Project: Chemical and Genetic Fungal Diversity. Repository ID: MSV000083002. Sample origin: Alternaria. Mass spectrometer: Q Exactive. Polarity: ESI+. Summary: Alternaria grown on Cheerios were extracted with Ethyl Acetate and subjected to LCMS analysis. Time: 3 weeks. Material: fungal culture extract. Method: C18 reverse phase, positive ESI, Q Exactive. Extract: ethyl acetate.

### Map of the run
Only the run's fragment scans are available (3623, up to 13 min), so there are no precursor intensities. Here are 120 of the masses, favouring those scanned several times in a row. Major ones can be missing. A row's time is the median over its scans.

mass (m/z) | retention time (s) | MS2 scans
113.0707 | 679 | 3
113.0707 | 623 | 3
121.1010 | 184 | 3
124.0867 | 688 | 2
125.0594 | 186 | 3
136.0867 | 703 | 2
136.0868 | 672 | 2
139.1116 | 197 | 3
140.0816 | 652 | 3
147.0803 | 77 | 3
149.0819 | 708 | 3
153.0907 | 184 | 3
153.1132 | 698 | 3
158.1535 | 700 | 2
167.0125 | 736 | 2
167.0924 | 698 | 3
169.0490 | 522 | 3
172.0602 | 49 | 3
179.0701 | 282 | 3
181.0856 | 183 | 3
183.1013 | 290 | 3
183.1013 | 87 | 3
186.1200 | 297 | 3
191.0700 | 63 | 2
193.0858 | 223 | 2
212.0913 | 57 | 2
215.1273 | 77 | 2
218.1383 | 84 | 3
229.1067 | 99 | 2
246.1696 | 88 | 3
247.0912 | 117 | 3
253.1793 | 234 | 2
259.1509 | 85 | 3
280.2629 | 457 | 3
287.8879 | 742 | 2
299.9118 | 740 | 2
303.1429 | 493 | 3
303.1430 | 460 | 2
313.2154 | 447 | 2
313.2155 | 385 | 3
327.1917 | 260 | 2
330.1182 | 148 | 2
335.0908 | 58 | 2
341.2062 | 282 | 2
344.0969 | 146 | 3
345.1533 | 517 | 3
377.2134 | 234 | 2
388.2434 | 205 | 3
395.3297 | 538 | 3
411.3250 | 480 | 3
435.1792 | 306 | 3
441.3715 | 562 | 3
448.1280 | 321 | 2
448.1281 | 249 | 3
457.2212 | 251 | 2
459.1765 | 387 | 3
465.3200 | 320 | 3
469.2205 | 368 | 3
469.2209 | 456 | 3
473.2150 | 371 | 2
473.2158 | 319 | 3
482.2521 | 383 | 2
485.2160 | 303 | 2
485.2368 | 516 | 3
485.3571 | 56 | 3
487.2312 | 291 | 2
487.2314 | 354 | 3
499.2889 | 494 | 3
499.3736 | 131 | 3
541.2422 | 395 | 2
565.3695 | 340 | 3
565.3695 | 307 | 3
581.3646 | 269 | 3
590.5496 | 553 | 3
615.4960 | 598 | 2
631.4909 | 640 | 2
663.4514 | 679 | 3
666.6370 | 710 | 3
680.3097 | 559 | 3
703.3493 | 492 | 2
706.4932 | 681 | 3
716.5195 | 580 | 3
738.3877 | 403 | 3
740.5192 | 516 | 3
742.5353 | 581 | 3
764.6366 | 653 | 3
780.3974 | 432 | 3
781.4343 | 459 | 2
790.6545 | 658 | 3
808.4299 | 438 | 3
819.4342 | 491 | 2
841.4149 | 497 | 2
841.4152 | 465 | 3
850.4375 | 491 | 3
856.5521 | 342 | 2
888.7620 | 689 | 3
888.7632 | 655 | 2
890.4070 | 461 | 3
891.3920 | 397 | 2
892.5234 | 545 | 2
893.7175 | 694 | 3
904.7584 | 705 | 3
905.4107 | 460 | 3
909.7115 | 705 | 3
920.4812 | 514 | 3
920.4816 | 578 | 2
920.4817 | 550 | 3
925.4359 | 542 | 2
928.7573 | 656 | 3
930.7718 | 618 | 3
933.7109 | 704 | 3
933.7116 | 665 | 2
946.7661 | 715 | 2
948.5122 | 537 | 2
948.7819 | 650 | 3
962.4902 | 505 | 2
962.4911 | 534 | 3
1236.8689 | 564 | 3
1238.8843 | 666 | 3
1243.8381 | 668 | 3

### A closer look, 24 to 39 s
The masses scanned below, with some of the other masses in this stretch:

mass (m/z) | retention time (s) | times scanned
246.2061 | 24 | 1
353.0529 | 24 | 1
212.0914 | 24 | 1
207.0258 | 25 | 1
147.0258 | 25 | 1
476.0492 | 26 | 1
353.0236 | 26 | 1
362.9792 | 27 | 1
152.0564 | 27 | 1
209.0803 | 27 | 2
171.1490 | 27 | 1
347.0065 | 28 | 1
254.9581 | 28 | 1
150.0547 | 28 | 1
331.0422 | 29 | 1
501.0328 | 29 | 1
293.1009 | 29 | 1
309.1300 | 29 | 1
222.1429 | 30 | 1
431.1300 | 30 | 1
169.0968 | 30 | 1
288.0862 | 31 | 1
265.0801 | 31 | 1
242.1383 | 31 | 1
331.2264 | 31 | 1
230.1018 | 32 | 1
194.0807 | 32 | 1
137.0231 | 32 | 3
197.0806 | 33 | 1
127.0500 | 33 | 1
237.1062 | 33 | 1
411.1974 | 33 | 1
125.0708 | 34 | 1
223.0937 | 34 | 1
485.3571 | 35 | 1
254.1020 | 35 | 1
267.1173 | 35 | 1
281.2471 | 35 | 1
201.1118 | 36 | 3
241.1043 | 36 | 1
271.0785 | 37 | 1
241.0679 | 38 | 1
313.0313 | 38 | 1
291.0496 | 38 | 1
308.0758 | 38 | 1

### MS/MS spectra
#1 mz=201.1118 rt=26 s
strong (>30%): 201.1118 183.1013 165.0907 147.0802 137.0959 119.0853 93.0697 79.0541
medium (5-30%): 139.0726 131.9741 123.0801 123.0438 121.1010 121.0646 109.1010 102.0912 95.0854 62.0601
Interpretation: Ion formula C10H17O4+; adduct and structure open. Estimated probability 1.00.
Fragment ions:
- 79.0541 = C6H7+
- 93.0697 = C7H9+
- 95.0854 = C7H11+
- 109.1010 = C8H13+ loss of C2H4O4
- 119.0853 = C9H11+
- 121.0646 = C8H9O+
- 121.1010 = C9H13+ loss of CH4O4
- 123.0438 = C7H7O2+
- 123.0801 = C8H11O+ loss of C2H6O3
- 137.0959 = C9H13O+ loss of CH2O2 + H2O
- 147.0802 = C10H11O+ loss of 3 H2O
- 165.0907 = C10H13O2+ loss of 2 H2O
- 183.1013 = C10H15O3+ loss of H2O
- 201.1118 = C10H17O4+ (precursor)

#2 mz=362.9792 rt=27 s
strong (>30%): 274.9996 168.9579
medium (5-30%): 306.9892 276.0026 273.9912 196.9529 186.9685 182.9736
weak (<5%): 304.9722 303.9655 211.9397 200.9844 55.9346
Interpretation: Likely inorganic or metal-containing ion. Estimated probability 0.80.

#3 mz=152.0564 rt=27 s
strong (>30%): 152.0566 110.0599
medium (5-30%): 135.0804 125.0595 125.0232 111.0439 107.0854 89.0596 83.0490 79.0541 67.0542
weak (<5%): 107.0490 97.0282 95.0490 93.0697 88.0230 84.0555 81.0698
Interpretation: Tentative composition C5H6N5O+.

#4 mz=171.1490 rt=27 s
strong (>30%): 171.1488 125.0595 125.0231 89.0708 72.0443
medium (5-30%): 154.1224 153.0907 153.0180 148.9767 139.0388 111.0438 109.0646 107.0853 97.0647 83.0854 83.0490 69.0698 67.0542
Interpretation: Tentative composition C9H19N2O+.

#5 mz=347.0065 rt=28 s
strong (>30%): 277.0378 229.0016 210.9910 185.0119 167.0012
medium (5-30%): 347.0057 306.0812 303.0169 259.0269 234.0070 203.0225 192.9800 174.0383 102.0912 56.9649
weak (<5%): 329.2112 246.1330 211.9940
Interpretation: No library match. No confident formula. By mass alone: 102.0912 C5H12NO+.

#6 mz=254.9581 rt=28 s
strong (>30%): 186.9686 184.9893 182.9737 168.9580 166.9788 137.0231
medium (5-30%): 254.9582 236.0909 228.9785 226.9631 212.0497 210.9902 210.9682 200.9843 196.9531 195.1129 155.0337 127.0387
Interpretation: Reads as iron adduct ion (FeC8H7O6+). Estimated probability 0.81.

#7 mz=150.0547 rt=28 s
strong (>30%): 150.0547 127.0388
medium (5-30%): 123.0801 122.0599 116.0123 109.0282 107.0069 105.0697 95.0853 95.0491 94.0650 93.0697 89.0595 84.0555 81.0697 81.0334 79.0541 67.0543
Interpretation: Ion formula C8H8NO2+; adduct and structure open. A better scan would help confirm this.

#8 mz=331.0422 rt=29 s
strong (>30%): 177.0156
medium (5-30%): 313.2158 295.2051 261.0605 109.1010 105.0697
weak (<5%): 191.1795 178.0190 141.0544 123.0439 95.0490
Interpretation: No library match. Candidate ion formulas, none certain: C9H16O11P+ 0.30; C11H16KO9+ 0.27. By mass alone: 109.1010 C8H13+, 105.0697 C8H9+.

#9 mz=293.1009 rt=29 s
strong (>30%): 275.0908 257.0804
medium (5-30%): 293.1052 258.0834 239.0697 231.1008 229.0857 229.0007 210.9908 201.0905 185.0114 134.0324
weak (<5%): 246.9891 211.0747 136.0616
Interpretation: Likely Altenuene, COc1cc(O)c2c(c1)C1=CC(O)C(O)CC1(C)OC2=O (C15H16O6, [M+H]+). Estimated probability 0.89.
Fragment ions:
- 201.0905 = C13H13O2+ loss of C2H4O4
- 211.0747 = C14H11O2+
- 229.0857 = C14H13O3+ loss of CH2O2 + H2O
- 231.1008 = C14H15O3+ loss of CH2O3
- 239.0697 = C15H11O3+ loss of 3 H2O
- 257.0804 = C15H13O4+ loss of 2 H2O
- 275.0908 = C15H15O5+ loss of H2O
Chance of each structure for C15H16O6 [M+H]+:
- Altenuene, COc1cc(O)c2c(c1)C1=CC(O)C(O)CC1(C)OC2=O 0.89
- something else 0.11

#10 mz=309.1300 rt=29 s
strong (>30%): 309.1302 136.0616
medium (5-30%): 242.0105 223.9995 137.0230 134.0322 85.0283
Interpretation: Likely formula C12H16N6O4 ([M+H]+, ion C12H17N6O4+). Estimated probability 0.78.
Fragment ions:
- 85.0283 = C4H5O2+
- 136.0616 = C5H6N5+
- 137.0230 = C7H5O3+
- 309.1302 = C12H17N6O4+ (precursor)
Chance of each structure for C12H16N6O4 [M+H]+:
- NECA, CCNC(=O)C1OC(n2cnc3c(N)ncnc32)C(O)C1O 0.27
- CC(=N)OCC1OC(n2cnc3c(N)ncnc32)C(O)C1O (in silico) 0.03
- something else 0.70

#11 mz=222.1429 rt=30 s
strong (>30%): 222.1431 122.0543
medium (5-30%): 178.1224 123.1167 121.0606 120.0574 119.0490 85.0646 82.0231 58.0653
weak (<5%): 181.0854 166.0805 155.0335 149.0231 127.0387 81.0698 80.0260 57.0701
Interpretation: Tentative composition C11H23ClNO+. What was isolated is the M+2 isotope of that ion.

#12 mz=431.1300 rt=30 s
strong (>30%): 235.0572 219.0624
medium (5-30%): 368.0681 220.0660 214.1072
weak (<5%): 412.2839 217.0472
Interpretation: Likely formula C20H24O9 ([M+Na]+, ion C20H24NaO9+). Estimated probability 0.81.
Fragment ions:
- 217.0472 = C10H10NaO4+
- 219.0624 = C10H12NaO4+
- 235.0572 = C10H12NaO5+

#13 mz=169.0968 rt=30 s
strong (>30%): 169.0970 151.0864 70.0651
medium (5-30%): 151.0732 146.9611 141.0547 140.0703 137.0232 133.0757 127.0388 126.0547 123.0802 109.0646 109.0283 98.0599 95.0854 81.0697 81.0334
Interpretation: Tentative composition C8H13N2O2+. Estimated probability 0.78.
Fragment ions:
- 70.0651 = C4H8N+ loss of C4H5NO2
- 81.0334 = C5H5O+ loss of C3H8N2O
- 81.0697 = C6H9+ loss of C2H4N2O2
- 95.0854 = C7H11+ loss of CH2N2O2
- 98.0599 = C5H8NO+ loss of C3H5NO
- 109.0283 = C6H5O2+ loss of C2H8N2
- 109.0646 = C7H9O+ loss of CH4N2O
- 126.0547 = C6H8NO2+ loss of C2H5N
- 133.0757 = C8H9N2+ loss of 2 H2O
- 140.0703 = C7H10NO2+ loss of CH3N
- 151.0864 = C8H11N2O+ loss of H2O
- 169.0970 = C8H13N2O2+ (precursor)

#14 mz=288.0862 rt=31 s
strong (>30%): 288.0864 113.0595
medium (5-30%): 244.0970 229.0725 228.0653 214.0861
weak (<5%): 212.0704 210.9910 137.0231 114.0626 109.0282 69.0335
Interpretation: Ion formula C15H14NO5+; adduct and structure open. Estimated probability 0.99.
Fragment ions:
- 69.0335 = C4H5O+
- 109.0282 = C6H5O2+
- 113.0595 = C6H9O2+
- 137.0231 = C7H5O3+
- 212.0704 = C13H10NO2+ loss of C2H4O3
- 214.0861 = C13H12NO2+ loss of C2H2O3
- 228.0653 = C13H10NO3+ loss of C2H4O2
- 229.0725 = C13H11NO3+•
- 244.0970 = C14H14NO3+ loss of CO2
- 288.0864 = C15H14NO5+ (precursor)

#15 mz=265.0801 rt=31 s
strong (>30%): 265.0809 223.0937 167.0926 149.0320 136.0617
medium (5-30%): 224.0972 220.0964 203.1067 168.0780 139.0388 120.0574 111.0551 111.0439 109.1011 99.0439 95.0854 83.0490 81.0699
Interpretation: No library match. No confident formula. By mass alone: 139.0388 C7H7O3+, 136.0617 C5H6N5+, 111.0551 C5H7N2O+, 111.0439 C6H7O2+, 99.0439 C5H7O2+, 95.0854 C7H11+, 83.0490 C5H7O+, 81.0699 C6H9+.

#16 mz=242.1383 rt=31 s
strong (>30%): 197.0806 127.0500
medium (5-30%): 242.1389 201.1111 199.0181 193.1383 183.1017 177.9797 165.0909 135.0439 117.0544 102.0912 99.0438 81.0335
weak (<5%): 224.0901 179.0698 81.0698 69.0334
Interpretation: Likely formula C12H16O4 ([M+NH4]+, ion C12H20NO4+).

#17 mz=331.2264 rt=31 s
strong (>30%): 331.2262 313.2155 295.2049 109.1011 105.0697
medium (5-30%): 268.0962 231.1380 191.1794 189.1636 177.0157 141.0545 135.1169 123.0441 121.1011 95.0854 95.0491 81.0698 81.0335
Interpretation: Ion formula C21H31O3+; adduct and structure open. Estimated probability 1.00. Likely class: Prenol lipids.
Fragment ions:
- 81.0335 = C5H5O+
- 81.0698 = C6H9+
- 95.0491 = C6H7O+
- 95.0854 = C7H11+
- 105.0697 = C8H9+
- 109.1011 = C8H13+
- 121.1011 = C9H13+
- 123.0441 = C7H7O2+
- 135.1169 = C10H15+
- 141.0545 = C7H9O3+
- 189.1636 = C14H21+
- 191.1794 = C14H23+
- 231.1380 = C15H19O2+
- 295.2049 = C21H27O+ loss of 2 H2O
- 313.2155 = C21H29O2+ loss of H2O
- 331.2262 = C21H31O3+ (precursor)

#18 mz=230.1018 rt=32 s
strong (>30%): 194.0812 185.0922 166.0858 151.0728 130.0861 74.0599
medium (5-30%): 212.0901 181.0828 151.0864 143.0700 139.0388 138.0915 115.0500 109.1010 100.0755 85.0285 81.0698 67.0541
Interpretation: Ion formula C10H16NO5+; adduct and structure open. Estimated probability 0.95.
Fragment ions:
- 67.0541 = C5H7+
- 74.0599 = C3H8NO+
- 81.0698 = C6H9+
- 85.0285 = C4H5O2+
- 100.0755 = C5H10NO+
- 109.1010 = C8H13+
- 130.0861 = C6H12NO2+
- 138.0915 = C8H12NO+ loss of C2H4O4
- 139.0388 = C7H7O3+ loss of C3H9NO2
- 143.0700 = C7H11O3+ loss of C3H5NO2
- 166.0858 = C9H12NO2+ loss of CH2O2 + H2O
- 194.0812 = C10H12NO3+ loss of 2 H2O

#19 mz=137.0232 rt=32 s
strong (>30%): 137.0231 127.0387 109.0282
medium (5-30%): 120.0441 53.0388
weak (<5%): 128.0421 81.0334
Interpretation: Ion formula C7H5O3+; adduct and structure open.

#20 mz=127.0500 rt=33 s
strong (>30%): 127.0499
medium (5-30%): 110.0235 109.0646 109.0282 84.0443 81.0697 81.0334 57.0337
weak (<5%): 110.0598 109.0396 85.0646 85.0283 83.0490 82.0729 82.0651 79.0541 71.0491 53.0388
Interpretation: Likely formula C5H6N2O2 ([M+H]+, ion C5H7N2O2+).

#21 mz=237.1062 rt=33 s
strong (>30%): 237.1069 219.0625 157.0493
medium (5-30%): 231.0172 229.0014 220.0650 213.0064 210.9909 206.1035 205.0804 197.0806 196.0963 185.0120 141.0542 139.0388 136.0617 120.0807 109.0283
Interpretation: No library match. No confident formula. By mass alone: 120.0807 C8H10N+.

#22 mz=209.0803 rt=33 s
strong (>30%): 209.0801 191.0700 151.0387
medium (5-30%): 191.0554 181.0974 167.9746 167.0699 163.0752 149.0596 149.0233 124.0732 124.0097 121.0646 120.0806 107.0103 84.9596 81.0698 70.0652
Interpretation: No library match. No confident formula. Losses from the precursor: H2O to 191.0700, C2H2O to 167.0699, CH2O2 to 163.0752, C2H4O2 to 149.0596. By mass alone: 121.0646 C8H9O+, 81.0698 C6H9+, 70.0652 C4H8N+.

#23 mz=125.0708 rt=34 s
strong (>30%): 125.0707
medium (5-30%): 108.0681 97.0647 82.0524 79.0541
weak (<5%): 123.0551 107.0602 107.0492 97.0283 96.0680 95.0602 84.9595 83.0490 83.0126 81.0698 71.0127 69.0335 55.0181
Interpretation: Likely formula C6H8N2O ([M+H]+, ion C6H9N2O+). Estimated probability 0.82.
Fragment ions:
- 55.0181 = C3H3O+ loss of C3H6N2
- 69.0335 = C4H5O+ loss of C2H4N2
- 83.0490 = C5H7O+ loss of CH2N2
- 95.0602 = C5H7N2+ loss of CH2O
- 107.0602 = C6H7N2+ loss of H2O
- 108.0681 = C6H8N2+•
- 125.0707 = C6H9N2O+ (precursor)

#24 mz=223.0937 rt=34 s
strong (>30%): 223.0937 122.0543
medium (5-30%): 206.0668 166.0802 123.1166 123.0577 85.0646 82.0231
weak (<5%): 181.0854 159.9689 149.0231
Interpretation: Tentative composition C10H16NaO4+.

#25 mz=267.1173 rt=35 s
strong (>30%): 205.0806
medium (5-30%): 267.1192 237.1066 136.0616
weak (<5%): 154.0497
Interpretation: Likely formula C8H16N6O3 ([M+Na]+, ion C8H16N6NaO3+). Estimated probability 0.79.
Fragment ions:
- 136.0616 = C5H6N5+
- 205.0806 = C6H10N6NaO+ loss of C2H6O2
- 237.1066 = C7H14N6NaO2+ loss of CH2O
- 267.1192 = C8H16N6NaO3+ (precursor)
Chance of each structure for C8H16N6O3 [M+Na]+:
- COCN(COC)c1nc(N)nc(NCO)n1 0.47
- COCNc1nc(NCO)nc(NCOC)n1 0.10
- COCNc1nc(N)nc(N(CO)COC)n1 0.05
- something else 0.38

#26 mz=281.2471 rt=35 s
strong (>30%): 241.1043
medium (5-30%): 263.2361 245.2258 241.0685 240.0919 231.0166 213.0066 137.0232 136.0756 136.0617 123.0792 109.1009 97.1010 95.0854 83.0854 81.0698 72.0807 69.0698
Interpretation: Ion formula C18H33O2+; adduct and structure open. A better scan would help confirm this.

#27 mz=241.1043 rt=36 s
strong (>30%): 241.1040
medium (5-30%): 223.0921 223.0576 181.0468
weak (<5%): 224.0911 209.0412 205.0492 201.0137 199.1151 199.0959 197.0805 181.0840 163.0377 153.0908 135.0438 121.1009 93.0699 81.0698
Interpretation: Ion formula C10H18NaO5+; adduct and structure open. Another ion of the same compound would help confirm this.

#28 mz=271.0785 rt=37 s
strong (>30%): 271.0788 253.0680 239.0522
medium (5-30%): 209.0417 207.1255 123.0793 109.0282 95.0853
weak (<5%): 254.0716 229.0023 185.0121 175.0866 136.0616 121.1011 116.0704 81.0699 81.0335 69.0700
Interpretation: Likely formula C10H16O7 ([M+Na]+, ion C10H16NaO7+). Estimated probability 0.93.
Fragment ions:
- 69.0700 = C5H9+
- 81.0335 = C5H5O+
- 81.0699 = C6H9+
- 95.0853 = C7H11+
- 109.0282 = C6H5O2+
- 123.0793 = C8H11O+
- 209.0417 = C8H10NaO5+ loss of C2H6O2
- 239.0522 = C9H12NaO6+ loss of CH4O
- 253.0680 = C10H14NaO6+ loss of H2O
- 271.0788 = C10H16NaO7+ (precursor)

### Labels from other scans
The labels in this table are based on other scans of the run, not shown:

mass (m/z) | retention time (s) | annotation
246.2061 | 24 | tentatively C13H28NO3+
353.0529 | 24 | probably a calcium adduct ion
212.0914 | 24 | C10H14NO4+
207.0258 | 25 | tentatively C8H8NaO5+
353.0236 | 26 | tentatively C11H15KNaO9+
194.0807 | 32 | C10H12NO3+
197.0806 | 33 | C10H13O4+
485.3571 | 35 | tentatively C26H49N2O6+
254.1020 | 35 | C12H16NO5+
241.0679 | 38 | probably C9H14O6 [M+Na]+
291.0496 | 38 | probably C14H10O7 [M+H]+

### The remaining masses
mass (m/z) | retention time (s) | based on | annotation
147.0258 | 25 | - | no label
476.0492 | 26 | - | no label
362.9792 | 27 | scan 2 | probably an inorganic or metal-containing ion
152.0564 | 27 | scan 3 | tentatively C5H6N5O+
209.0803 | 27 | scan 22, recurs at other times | no label (perhaps background, or a peak's tail)
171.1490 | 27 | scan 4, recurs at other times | tentatively C9H19N2O+ (perhaps background, or a peak's tail)
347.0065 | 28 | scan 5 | no label
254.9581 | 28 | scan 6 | probably an iron adduct ion
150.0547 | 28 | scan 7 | probably C8H8NO2+
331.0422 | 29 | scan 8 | no label
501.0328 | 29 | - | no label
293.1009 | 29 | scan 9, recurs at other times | likely Altenuene, C15H16O6 [M+H]+ (perhaps background, or a peak's tail)
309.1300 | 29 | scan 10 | probably C12H16N6O4 [M+H]+
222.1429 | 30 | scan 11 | perhaps an isotope peak of C11H23ClNO+
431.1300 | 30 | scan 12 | probably C20H24O9 [M+Na]+
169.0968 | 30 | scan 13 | tentatively C8H13N2O2+
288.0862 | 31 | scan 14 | C15H14NO5+
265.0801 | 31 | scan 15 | no label
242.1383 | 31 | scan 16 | probably C12H16O4 [M+NH4]+
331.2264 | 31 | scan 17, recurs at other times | C21H31O3+ (perhaps background, or a peak's tail)
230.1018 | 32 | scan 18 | C10H16NO5+
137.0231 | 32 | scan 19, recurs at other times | probably C7H5O3+ (perhaps background, or a peak's tail)
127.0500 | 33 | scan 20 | probably C5H6N2O2 [M+H]+
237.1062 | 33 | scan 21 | no label
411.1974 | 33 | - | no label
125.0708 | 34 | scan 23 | probably C6H8N2O [M+H]+
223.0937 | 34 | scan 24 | tentatively C10H16NaO4+
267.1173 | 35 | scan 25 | probably C8H16N6O3 [M+Na]+
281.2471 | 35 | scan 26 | probably C18H33O2+
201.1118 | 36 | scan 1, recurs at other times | C10H17O4+ (perhaps background, or a peak's tail)
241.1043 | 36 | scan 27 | probably C10H18NaO5+
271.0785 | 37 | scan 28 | probably C10H16O7 [M+Na]+
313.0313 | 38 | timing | probably [M+Na]+ of the molecule that gives 291.0496 (C14H10O7)
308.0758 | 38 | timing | probably [M+NH4]+ of the molecule that gives 291.0496 (C14H10O7)

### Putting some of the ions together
- At 38 s, 3 masses probably come from one molecule, C14H10O7: 291.0496 [M+H]+, 313.0313 [M+Na]+ and 308.0758 [M+NH4]+.